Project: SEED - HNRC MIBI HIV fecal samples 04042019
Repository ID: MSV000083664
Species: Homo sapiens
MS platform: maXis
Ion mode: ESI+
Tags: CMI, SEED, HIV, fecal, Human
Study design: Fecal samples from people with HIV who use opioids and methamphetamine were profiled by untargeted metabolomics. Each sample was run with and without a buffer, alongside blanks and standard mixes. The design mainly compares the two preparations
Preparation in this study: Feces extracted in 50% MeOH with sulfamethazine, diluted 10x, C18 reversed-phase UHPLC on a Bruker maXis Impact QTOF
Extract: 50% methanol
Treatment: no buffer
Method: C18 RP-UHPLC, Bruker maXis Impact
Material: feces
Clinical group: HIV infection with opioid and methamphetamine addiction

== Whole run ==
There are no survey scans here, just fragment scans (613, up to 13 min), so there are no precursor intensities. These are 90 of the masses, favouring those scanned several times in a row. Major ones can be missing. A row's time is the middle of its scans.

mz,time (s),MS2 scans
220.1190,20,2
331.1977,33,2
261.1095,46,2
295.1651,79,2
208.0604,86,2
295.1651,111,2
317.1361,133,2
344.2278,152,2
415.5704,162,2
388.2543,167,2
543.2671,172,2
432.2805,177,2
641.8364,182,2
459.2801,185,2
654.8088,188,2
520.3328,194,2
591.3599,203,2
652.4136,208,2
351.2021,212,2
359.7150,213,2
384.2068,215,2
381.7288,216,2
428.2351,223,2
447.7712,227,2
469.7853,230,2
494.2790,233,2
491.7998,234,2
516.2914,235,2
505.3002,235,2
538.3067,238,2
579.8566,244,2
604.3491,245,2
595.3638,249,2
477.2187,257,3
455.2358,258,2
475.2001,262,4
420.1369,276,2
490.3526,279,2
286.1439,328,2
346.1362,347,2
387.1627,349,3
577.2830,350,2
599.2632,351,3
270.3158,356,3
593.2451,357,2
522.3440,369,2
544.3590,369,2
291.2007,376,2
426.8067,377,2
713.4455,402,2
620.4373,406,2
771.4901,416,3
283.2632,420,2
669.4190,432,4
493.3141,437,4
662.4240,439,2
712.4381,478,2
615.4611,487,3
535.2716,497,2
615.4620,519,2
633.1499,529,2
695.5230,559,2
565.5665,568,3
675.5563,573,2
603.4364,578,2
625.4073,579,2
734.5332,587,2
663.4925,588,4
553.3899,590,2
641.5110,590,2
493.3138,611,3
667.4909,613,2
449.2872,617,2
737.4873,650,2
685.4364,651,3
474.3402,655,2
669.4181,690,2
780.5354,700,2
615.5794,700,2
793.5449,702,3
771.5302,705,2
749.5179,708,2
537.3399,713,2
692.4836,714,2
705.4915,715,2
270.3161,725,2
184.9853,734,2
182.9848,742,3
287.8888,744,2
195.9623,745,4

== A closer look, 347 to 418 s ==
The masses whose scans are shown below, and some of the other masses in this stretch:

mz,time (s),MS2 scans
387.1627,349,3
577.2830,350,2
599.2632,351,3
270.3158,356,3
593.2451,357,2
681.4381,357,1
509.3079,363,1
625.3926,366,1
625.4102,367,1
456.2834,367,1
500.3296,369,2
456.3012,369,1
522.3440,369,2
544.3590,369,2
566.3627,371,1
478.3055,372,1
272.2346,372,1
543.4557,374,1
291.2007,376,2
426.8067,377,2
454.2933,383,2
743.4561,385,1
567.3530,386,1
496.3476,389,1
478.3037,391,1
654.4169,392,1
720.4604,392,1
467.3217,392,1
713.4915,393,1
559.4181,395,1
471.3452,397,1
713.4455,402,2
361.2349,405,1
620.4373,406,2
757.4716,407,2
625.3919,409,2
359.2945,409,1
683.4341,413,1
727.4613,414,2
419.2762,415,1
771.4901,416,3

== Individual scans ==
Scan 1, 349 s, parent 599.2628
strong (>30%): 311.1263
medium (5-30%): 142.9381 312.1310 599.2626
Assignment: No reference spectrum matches. Formula candidates: C31H44KO9+ 0.09.

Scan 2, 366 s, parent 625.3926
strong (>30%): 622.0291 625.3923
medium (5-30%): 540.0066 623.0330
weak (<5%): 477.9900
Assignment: Tentative composition C34H57O10+. This spectrum alone may not be enough to confirm it. Some main peaks are unassigned, so the spectrum may be mixed.

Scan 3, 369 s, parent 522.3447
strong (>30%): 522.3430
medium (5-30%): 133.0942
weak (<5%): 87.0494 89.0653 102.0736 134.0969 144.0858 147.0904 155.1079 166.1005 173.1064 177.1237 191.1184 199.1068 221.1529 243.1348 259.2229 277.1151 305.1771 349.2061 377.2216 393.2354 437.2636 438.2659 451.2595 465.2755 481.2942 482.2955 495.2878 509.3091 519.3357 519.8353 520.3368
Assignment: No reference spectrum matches. No confident formula. Fragments with one fitting formula: 173.1064 C11H13N2+, 147.0904 C9H11N2+.

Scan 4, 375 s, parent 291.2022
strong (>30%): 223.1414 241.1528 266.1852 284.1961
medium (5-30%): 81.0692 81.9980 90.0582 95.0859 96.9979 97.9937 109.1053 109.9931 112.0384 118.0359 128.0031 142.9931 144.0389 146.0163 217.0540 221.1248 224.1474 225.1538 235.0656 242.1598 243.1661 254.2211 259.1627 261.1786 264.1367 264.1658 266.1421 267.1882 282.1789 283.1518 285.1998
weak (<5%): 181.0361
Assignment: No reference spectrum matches. No confident formula. Fragments with one fitting formula: 112.0384 C5H6NO2+, 81.0692 C6H9+.

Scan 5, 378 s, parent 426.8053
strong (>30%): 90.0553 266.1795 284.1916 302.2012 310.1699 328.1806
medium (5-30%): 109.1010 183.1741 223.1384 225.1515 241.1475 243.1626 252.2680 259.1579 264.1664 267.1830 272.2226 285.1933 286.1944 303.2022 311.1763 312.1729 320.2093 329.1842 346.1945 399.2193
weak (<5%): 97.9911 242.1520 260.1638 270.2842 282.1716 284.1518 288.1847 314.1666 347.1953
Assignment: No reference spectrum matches. No confident formula. Fragments with one fitting formula: 109.1010 C8H13+, 90.0553 C3H8NO2+.

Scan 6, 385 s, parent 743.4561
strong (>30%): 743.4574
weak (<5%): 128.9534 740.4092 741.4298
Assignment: Tentative composition C37H68NaO13+. This ion alone may not settle the call.

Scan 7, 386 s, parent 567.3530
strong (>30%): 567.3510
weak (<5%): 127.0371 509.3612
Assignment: C29H52NaO9+; most likely C29H52O9 as [M+Na]+. No structure assigned. This ion alone may not settle the call.
Assigned peaks: m/z 127.0371 C4H8NaO3+ | m/z 567.3510 precursor

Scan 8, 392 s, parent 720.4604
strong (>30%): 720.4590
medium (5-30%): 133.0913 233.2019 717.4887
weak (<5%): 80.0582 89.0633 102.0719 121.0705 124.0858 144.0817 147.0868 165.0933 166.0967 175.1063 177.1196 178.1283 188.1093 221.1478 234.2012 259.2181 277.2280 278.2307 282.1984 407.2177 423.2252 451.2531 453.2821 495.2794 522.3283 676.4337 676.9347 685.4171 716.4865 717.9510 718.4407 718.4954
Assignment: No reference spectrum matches. No confident formula. Fragments with one fitting formula: 166.0967 C8H12N3O+, 124.0858 C6H10N3+.

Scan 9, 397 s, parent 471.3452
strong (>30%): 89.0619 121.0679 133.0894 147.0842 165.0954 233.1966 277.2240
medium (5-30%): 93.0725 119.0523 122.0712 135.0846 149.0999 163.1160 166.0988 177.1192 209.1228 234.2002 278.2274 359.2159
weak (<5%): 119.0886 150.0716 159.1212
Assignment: Tentative composition C30H47O4+. This scan alone may not settle the call. Some main peaks are unassigned, so the spectrum may be mixed.

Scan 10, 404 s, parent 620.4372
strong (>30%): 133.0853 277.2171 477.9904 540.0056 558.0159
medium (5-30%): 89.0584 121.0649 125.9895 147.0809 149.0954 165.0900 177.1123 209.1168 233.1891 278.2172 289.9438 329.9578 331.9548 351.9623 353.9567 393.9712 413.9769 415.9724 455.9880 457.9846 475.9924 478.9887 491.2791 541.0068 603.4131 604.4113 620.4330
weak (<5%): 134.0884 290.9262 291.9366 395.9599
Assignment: Ion formula C32H62NO10+; adduct and structure open. This scan alone may not settle the call. Some main peaks are unassigned, so the spectrum may be mixed.

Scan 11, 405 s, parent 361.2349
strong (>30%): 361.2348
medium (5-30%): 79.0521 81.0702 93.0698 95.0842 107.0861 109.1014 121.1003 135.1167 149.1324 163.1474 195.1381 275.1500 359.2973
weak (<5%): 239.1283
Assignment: C20H34NaO4+; most likely C20H34O4 as [M+Na]+. No structure assigned.
Candidates for C20H34O4 [M+Na]+, with the chance of each: aphidicolin, CC1(CO)C(O)CCC2(C)C1CCC1CC3CC12CCC3(O)CO 12% | Kirenol, CC1(C(O)CO)C=C2CCC3C(C)(CO)CC(O)CC3(C)C2CC1 6% | other 82%
Assigned peaks: m/z 81.0702 C6H9+ | m/z 93.0698 C7H9+ | m/z 107.0861 C8H11+ | m/z 109.1014 C8H13+ | m/z 121.1003 C9H13+ | m/z 135.1167 C10H15+ | m/z 149.1324 C11H17+ | m/z 163.1474 C12H19+ | m/z 195.1381 C12H19O2+ | m/z 239.1283 C13H19O4+ | m/z 361.2348 precursor

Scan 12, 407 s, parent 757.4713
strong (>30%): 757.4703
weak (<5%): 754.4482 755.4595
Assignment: Tentative composition C38H70NaO13+. This ion alone may not settle the call.

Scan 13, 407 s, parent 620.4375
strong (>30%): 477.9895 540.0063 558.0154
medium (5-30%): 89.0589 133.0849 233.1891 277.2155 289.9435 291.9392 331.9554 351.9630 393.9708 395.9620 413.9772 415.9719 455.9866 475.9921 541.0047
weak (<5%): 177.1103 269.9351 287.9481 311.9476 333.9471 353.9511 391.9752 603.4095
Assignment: Ion formula C32H62NO10+; adduct and structure open. This scan alone may not settle the call. Some main peaks are unassigned, so the spectrum may be mixed.

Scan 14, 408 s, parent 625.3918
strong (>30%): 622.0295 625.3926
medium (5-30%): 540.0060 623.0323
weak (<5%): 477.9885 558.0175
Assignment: Ion formula C32H58NaO10+; adduct and structure open. This ion alone may not settle the call. Some main peaks are unassigned, so the spectrum may be mixed.

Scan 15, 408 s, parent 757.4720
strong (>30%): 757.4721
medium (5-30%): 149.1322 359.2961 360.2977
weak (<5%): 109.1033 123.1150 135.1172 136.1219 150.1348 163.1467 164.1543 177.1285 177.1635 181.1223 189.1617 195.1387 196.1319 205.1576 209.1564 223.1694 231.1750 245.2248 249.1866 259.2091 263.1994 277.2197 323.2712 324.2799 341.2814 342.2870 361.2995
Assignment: C38H70NaO13+; most likely C38H70O13 as [M+Na]+. No structure assigned. This ion alone may not settle the call.
Assigned peaks: m/z 135.1172 C10H15+ | m/z 149.1322 C11H17+ | m/z 163.1467 C12H19+ | m/z 177.1635 C13H21+ | m/z 181.1223 C11H17O2+ | m/z 205.1576 C14H21O+ | m/z 223.1694 C14H23O2+ | m/z 245.2248 C18H29+ | m/z 263.1994 C17H27O2+ | m/z 757.4721 precursor

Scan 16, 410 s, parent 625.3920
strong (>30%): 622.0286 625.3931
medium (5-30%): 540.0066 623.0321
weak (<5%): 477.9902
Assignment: Ion formula C32H58NaO10+; adduct and structure open. This ion alone may not settle the call. Some main peaks are unassigned, so the spectrum may be mixed.

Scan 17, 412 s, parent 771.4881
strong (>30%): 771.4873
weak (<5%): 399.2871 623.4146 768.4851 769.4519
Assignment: [M+Na]+ of C39H72O13; a weak lead is CCCCCCCCCc1ccc(OCCOCCOCCOCCOCCOCCOCCOCCOCCOCCOCCOCCO)cc1 or something close to it. Likely class: Phenol ethers. This ion alone may not settle the call.

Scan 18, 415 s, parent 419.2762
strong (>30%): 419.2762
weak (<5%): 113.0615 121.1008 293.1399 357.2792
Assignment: Tentative composition C23H40NaO5+. This scan alone may not settle the call.

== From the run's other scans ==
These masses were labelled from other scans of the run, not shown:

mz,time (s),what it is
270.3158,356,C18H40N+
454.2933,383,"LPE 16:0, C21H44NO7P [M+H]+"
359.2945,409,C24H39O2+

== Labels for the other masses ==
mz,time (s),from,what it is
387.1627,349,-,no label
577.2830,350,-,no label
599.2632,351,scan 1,no label
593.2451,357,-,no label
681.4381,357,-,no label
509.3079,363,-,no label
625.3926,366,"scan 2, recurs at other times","tentatively C34H57O10+ (the spectrum may be mixed) (perhaps background, or a peak's tail)"
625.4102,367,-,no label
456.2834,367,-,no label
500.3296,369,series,"probably an ethoxylated polymer, in a series 44.026 Da apart in neutral mass"
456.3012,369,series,"probably an ethoxylated polymer, in a series 44.026 Da apart in neutral mass"
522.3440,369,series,"probably an ethoxylated polymer, in a series 44.026 Da apart in neutral mass"
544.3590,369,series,"probably an ethoxylated polymer, in a series 44.026 Da apart in neutral mass"
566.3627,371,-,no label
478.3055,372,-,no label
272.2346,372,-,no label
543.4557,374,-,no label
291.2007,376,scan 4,no label
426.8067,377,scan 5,no label
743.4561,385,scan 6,tentatively C37H68NaO13+
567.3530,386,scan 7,probably C29H52O9 [M+Na]+
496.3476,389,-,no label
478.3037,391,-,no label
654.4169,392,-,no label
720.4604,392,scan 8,no label
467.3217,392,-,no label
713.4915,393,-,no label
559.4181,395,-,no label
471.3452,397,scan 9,tentatively C30H47O4+ (the spectrum may be mixed)
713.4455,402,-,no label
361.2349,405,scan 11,probably C20H34O4 [M+Na]+
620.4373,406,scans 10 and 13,probably C32H62NO10+ (the spectrum may be mixed)
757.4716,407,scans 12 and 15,probably C38H70O13 [M+Na]+
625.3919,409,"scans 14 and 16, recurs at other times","probably C32H58NaO10+ (the spectrum may be mixed) (perhaps background, or a peak's tail)"
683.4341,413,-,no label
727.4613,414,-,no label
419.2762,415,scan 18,tentatively C23H40NaO5+
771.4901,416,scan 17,"tentatively CCCCCCCCCc1ccc(OCCOCCOCCOCCOCCOCCOCCOCCOCCOCCOCCOCCO)cc1 or an isomer, C39H72O13 [M+Na]+, usually a lab contaminant"